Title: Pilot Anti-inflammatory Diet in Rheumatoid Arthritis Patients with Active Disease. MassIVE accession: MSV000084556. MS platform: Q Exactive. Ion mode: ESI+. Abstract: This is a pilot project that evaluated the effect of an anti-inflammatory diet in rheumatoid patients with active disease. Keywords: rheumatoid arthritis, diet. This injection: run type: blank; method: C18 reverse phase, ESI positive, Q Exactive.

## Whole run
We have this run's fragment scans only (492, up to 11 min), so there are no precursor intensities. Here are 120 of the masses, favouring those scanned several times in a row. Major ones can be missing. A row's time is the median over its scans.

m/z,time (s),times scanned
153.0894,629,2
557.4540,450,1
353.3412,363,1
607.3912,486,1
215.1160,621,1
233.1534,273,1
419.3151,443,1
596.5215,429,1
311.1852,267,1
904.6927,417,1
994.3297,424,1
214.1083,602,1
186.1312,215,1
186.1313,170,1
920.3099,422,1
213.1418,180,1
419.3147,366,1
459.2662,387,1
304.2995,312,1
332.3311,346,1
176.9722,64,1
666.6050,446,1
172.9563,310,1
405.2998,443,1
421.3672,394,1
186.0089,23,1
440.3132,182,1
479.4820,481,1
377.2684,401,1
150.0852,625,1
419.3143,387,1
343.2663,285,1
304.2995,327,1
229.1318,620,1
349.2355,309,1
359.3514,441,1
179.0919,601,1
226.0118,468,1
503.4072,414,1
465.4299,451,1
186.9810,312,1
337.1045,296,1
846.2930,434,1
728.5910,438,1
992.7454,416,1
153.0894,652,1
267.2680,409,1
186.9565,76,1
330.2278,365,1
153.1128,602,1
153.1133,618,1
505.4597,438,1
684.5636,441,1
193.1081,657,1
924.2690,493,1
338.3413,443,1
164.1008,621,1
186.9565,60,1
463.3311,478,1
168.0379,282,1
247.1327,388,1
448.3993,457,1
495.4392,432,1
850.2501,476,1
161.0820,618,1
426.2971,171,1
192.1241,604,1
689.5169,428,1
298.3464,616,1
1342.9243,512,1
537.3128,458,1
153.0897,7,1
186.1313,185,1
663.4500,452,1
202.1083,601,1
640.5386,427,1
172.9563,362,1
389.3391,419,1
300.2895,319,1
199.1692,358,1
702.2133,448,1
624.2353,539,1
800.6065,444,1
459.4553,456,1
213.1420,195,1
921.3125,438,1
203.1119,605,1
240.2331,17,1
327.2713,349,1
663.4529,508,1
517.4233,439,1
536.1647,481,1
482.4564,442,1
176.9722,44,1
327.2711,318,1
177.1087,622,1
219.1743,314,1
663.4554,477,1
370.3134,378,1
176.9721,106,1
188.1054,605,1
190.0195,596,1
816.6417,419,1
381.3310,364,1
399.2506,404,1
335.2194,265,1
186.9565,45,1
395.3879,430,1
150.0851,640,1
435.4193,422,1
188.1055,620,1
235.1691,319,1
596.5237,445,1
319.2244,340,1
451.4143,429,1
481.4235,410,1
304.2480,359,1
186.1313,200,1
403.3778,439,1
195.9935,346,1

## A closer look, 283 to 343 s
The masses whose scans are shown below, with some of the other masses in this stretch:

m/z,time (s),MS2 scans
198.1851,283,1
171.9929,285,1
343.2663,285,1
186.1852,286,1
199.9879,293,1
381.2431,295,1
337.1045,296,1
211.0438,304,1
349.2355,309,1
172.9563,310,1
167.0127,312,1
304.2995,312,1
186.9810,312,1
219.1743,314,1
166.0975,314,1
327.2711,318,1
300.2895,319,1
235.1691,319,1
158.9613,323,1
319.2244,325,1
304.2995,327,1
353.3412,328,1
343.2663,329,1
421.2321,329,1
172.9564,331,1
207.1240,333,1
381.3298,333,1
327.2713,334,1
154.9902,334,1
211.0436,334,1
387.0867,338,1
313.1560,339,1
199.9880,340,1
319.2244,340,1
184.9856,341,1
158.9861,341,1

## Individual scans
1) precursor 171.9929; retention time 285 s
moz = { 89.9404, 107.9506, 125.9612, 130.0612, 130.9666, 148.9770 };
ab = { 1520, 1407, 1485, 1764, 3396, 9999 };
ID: Likely inorganic or metal-containing ion. Estimated probability 0.80.

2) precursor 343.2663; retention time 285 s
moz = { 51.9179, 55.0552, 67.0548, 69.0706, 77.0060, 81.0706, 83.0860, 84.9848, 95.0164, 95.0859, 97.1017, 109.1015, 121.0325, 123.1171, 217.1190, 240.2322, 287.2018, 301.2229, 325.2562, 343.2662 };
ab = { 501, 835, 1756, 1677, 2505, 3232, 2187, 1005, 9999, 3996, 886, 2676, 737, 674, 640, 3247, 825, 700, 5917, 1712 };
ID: Ion formula probably C20H39O2S+. Estimated probability 0.62.
Peak assignments: m/z 55.0552 C4H7+ | m/z 67.0548 C5H7+ | m/z 69.0706 C5H9+ | m/z 77.0060 C2H5OS+ | m/z 81.0706 C6H9+ | m/z 83.0860 C6H11+ | m/z 95.0164 C2H7O2S+ | m/z 95.0859 C7H11+ | m/z 97.1017 C7H13+ | m/z 109.1015 C8H13+ | m/z 121.0325 C4H9O2S+ | m/z 123.1171 C9H15+ | m/z 325.2562 C20H37OS+ loss of H2O | m/z 343.2662 C20H39O2S+ (precursor)
Ranked candidates for C20H38O2S [M+H]+: CCCCCC=CCC=CCCCCCCCCS(=O)CCO (in silico) 0.16 | other 0.84

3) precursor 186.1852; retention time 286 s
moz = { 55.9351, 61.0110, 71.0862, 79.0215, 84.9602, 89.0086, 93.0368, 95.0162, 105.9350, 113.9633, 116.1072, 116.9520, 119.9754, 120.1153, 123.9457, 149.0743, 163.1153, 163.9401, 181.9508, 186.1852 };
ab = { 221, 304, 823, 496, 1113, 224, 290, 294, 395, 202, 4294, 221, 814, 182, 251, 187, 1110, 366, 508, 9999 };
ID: Ion formula probably C11H24NO+. The call may need more than this one scan. Estimated probability 0.82.
Peak assignments: m/z 71.0862 C5H11+ | m/z 116.1072 C6H14NO+ loss of C5H10 | m/z 186.1852 C11H24NO+ (precursor)
Ranked candidates for C11H23NO [M+H]+: CCC(C)CNC(=O)C(C)C(C)C (in silico) 0.11 | 3-methyl-N-(2-methylbutyl)pentanamide, CCC(C)CNC(=O)CC(C)CC 0.06 | N-[(2S)-2-methylbutyl]hexanamide, CCCCCC(=O)NCC(C)CC 0.04 | other 0.79

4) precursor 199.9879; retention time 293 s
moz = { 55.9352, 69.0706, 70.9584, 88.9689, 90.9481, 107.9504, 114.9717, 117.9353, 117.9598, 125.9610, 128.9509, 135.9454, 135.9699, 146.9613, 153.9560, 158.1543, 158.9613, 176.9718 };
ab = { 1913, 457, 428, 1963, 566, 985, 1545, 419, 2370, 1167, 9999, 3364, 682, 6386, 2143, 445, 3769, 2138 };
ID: Likely inorganic or metal-containing ion. Estimated probability 0.80.

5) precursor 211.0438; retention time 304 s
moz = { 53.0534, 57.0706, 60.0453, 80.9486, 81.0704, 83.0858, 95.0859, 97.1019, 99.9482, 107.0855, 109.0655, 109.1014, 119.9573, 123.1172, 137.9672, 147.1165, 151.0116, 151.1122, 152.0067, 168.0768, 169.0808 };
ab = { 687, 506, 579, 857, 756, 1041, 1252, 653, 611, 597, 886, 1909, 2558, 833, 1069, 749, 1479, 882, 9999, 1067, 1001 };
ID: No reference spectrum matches. Formula: undetermined. By mass alone: 109.0655 C7H9O+, 107.0855 C8H11+, 81.0704 C6H9+, 57.0706 C4H9+.

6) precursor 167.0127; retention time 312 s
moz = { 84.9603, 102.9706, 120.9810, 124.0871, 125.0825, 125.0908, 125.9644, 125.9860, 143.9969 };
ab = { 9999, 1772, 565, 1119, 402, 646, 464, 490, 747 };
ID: Likely inorganic or metal-containing ion. Estimated probability 0.80.

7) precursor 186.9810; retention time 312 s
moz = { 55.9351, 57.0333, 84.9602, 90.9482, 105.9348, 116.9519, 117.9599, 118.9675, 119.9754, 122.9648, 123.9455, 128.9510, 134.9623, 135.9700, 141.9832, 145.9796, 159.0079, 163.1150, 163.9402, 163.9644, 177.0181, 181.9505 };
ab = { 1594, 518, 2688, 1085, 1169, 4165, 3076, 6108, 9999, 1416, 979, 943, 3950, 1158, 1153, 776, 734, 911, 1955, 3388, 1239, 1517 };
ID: Likely inorganic or metal-containing ion. Estimated probability 0.80.

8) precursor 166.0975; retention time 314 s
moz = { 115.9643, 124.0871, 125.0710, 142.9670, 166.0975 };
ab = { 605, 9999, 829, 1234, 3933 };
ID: Ion C8H12N3O+, likely [M+H]+ of C8H11N3O; structure open. Estimated probability 0.84.
Peak assignments: m/z 124.0871 C6H10N3+ loss of C2H2O | m/z 125.0710 C6H9N2O+ loss of C2H3N | m/z 166.0975 C8H12N3O+ (precursor)

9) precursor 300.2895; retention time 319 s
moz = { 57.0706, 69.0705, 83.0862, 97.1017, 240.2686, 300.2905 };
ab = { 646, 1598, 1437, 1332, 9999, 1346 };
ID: Ion C18H38NO2+, likely [M+H]+ of C18H37NO2; structure open. Estimated probability 0.95.
Peak assignments: m/z 57.0706 C4H9+ | m/z 69.0705 C5H9+ | m/z 83.0862 C6H11+ | m/z 97.1017 C7H13+ | m/z 240.2686 C16H34N+ loss of C2H4O2 | m/z 300.2905 C18H38NO2+ (precursor)

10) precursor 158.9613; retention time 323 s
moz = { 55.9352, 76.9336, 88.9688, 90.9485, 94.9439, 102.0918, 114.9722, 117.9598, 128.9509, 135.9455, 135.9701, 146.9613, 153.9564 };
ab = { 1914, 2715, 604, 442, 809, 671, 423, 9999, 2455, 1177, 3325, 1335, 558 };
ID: Likely salt cluster ion. Estimated probability 0.80.

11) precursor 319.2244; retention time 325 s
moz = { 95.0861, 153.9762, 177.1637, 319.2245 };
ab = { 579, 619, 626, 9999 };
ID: Ion formula probably C18H32NaO3+. This ion alone may not settle the call. Estimated probability 0.86.
Peak assignments: m/z 95.0861 C7H11+ | m/z 177.1637 C13H21+ | m/z 319.2245 C18H32NaO3+ (precursor)

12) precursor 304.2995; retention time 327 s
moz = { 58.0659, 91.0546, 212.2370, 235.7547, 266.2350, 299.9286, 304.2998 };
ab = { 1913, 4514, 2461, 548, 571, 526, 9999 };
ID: [M]+ of C21H38N: Benzododecinium, CCCCCCCCCCCC[N+](C)(C)Cc1ccccc1, or an isomer much like it. Estimated probability 0.95.
Peak assignments: m/z 58.0659 C3H8N+ | m/z 91.0546 C7H7+ | m/z 212.2370 C14H30N+ loss of C7H8 | m/z 304.2998 C21H38N+ (precursor)

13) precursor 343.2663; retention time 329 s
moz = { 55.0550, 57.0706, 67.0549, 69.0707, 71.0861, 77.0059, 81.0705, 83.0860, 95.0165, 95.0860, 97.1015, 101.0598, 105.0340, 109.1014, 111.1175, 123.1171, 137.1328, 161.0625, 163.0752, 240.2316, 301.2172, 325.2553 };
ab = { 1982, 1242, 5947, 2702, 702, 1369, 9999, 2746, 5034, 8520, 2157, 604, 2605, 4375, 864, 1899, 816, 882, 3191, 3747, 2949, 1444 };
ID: Ion formula probably C20H39O2S+. Estimated probability 0.62.
Peak assignments: m/z 55.0550 C4H7+ | m/z 57.0706 C4H9+ | m/z 67.0549 C5H7+ | m/z 69.0707 C5H9+ | m/z 71.0861 C5H11+ | m/z 77.0059 C2H5OS+ | m/z 81.0705 C6H9+ | m/z 83.0860 C6H11+ | m/z 95.0165 C2H7O2S+ | m/z 95.0860 C7H11+ | m/z 97.1015 C7H13+ | m/z 101.0598 C5H9O2+ | m/z 109.1014 C8H13+ | m/z 111.1175 C8H15+ | m/z 123.1171 C9H15+ | m/z 137.1328 C10H17+ | m/z 161.0625 C7H13O2S+ | m/z 325.2553 C20H37OS+ loss of H2O
Ranked candidates for C20H38O2S [M+H]+: CCCCCC=CCC=CCCCCCCCCS(=O)CCO (in silico) 0.16 | other 0.84

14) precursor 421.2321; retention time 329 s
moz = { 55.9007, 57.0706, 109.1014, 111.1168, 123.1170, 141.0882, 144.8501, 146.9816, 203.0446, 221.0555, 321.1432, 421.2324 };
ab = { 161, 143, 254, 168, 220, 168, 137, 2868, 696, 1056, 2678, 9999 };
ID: Ion C18H39NaO7P+, likely [M+Na]+ of C18H39O7P; structure open. Estimated probability 0.99. Class: Organic phosphoric acids and derivatives.
Peak assignments: m/z 57.0706 C4H9+ | m/z 109.1014 C8H13+ | m/z 111.1168 C8H15+ | m/z 123.1170 C9H15+ | m/z 141.0882 C6H14NaO2+ | m/z 146.9816 C2H5NaO4P+ | m/z 203.0446 C6H13NaO4P+ | m/z 221.0555 C6H15NaO5P+ | m/z 321.1432 C12H27NaO6P+ | m/z 421.2324 C18H39NaO7P+ (precursor)
Ranked candidates for C18H39O7P [M+Na]+: Tri(butoxyethyl)phosphate, CCCCOCCOP(=O)(OCCOCCCC)OCCOCCCC 0.17 | other 0.83

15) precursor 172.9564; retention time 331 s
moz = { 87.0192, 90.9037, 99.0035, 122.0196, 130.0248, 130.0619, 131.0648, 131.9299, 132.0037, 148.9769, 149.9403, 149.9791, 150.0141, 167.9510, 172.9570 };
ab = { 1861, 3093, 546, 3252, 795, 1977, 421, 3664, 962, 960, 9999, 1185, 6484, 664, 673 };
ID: Likely inorganic or metal-containing ion. This scan alone may not settle the call. Estimated probability 0.78.

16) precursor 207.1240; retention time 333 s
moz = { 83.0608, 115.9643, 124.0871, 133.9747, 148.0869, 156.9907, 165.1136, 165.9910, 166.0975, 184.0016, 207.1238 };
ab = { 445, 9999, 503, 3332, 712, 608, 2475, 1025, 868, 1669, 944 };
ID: Ion formula C10H15N4O+; adduct and structure open. This scan alone may not settle the call. Some main peaks are unassigned, so the spectrum may be mixed.

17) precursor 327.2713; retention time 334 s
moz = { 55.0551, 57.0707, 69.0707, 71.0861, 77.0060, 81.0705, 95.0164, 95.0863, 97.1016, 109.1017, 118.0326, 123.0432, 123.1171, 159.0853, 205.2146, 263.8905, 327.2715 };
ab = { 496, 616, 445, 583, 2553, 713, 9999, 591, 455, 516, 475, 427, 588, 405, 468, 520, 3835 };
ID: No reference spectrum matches. Formula: undetermined. By mass alone: 123.1171 C9H15+, 109.1017 C8H13+, 95.0863 C7H11+, 81.0705 C6H9+, 71.0861 C5H11+.

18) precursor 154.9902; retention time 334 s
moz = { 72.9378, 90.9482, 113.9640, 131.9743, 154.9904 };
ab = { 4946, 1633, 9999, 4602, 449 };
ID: Likely inorganic or metal-containing ion. Estimated probability 0.80.

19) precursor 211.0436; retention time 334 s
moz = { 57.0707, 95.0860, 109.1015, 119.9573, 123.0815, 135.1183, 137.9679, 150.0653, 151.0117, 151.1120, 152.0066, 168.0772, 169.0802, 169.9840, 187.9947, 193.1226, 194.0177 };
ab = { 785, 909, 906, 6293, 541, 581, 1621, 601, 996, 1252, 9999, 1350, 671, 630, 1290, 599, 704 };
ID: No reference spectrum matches. Candidate ion formulas, none certain: C6H16BrN2O+, score 0.08.

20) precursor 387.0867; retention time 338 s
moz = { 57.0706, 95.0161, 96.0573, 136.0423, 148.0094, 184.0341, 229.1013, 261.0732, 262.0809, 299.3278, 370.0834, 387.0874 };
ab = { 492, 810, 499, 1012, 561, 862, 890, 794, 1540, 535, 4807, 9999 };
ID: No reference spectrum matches. Candidate ion formulas, none certain: C15H19N2O8S+, score 0.11. By mass alone: 57.0706 C4H9+.

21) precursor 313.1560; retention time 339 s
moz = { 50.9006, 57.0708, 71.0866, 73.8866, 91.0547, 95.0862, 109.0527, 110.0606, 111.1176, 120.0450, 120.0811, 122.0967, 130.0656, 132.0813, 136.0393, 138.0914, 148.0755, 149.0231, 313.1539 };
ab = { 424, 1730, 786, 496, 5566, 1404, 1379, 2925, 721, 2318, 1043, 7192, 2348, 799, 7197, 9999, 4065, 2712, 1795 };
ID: Likely Hostavin VSU P, CCOc1ccccc1NC(=O)C(=O)Nc1ccccc1CC (C18H20N2O3, [M+H]+). Estimated probability 0.79.
Peak assignments: m/z 57.0708 C4H9+ | m/z 71.0866 C5H11+ | m/z 91.0547 C7H7+ benzyl/tropylium | m/z 95.0862 C7H11+ | m/z 109.0527 C6H7NO+• | m/z 110.0606 C6H8NO+ | m/z 111.1176 C8H15+ | m/z 120.0450 C7H6NO+ | m/z 120.0811 C8H10N+ | m/z 122.0967 C8H12N+ | m/z 130.0656 C9H8N+ | m/z 132.0813 C9H10N+ | m/z 136.0393 C7H6NO2+ | m/z 138.0914 C8H12NO+ | m/z 148.0755 C9H10NO+ | m/z 149.0231 C8H5O3+ | m/z 313.1539 C18H21N2O3+ (precursor)
Ranked candidates for C18H20N2O3 [M+H]+: Hostavin VSU P, CCOc1ccccc1NC(=O)C(=O)Nc1ccccc1CC 0.79 | other 0.21

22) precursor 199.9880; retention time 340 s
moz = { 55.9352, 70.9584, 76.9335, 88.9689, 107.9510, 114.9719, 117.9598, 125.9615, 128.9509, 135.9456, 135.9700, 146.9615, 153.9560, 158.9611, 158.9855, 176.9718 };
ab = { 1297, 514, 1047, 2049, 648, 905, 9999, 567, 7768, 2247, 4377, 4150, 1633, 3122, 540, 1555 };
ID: Likely inorganic or metal-containing ion. Estimated probability 0.80.

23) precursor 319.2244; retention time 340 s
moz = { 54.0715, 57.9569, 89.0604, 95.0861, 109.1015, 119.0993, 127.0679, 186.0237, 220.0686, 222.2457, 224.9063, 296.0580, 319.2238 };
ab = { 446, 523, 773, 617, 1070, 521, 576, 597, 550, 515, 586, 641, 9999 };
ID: Ion formula C18H32NaO3+; adduct and structure open. This ion alone may not settle the call.

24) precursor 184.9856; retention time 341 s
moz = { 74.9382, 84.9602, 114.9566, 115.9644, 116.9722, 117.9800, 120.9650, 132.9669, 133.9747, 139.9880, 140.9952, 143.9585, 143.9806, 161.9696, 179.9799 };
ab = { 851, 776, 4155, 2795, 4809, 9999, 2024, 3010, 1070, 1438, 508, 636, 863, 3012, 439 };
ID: Likely inorganic or metal-containing ion. Estimated probability 0.80.

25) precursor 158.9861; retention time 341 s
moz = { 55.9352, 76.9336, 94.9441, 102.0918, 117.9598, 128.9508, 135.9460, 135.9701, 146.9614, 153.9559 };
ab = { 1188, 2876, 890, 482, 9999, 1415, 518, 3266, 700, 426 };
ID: Likely inorganic or metal-containing ion. Estimated probability 0.80.

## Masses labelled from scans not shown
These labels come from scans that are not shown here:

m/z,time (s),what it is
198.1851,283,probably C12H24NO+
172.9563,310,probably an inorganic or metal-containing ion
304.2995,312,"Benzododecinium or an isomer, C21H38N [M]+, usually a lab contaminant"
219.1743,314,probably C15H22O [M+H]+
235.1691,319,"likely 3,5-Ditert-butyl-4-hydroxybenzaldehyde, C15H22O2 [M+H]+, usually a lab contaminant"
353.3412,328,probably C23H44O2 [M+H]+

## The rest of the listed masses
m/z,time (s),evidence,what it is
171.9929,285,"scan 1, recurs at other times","probably an inorganic or metal-containing ion (perhaps background, or a peak's tail)"
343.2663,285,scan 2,tentatively C20H39O2S+
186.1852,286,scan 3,tentatively C11H24NO+
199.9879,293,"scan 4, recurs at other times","probably an inorganic or metal-containing ion (perhaps background, or a peak's tail)"
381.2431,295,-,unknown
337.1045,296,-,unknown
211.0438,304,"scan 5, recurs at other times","unknown (perhaps background, or a peak's tail)"
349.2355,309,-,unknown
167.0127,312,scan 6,probably an inorganic or metal-containing ion
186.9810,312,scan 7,probably an inorganic or metal-containing ion
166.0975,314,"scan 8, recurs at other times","probably C8H11N3O [M+H]+ (perhaps background, or a peak's tail)"
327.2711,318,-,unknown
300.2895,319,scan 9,probably C18H37NO2 [M+H]+
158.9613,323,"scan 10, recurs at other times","probably a salt cluster ion (perhaps background, or a peak's tail)"
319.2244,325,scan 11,tentatively C18H32NaO3+
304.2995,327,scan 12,"Benzododecinium or an isomer, C21H38N [M]+, usually a lab contaminant"
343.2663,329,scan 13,tentatively C20H39O2S+
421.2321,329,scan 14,probably C18H39O7P [M+Na]+
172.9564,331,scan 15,probably an inorganic or metal-containing ion
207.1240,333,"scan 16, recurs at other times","probably C10H15N4O+ (the spectrum may be mixed) (perhaps background, or a peak's tail)"
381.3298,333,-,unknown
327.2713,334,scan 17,unknown
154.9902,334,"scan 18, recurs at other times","probably an inorganic or metal-containing ion (perhaps background, or a peak's tail)"
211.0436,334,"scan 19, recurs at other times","unknown (perhaps background, or a peak's tail)"
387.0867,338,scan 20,unknown
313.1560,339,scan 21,"likely Hostavin VSU P, C18H20N2O3 [M+H]+, usually a lab contaminant"
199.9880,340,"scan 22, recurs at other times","probably an inorganic or metal-containing ion (perhaps background, or a peak's tail)"
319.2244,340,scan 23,probably C18H32NaO3+
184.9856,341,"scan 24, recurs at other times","probably an inorganic or metal-containing ion (perhaps background, or a peak's tail)"
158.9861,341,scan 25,probably an inorganic or metal-containing ion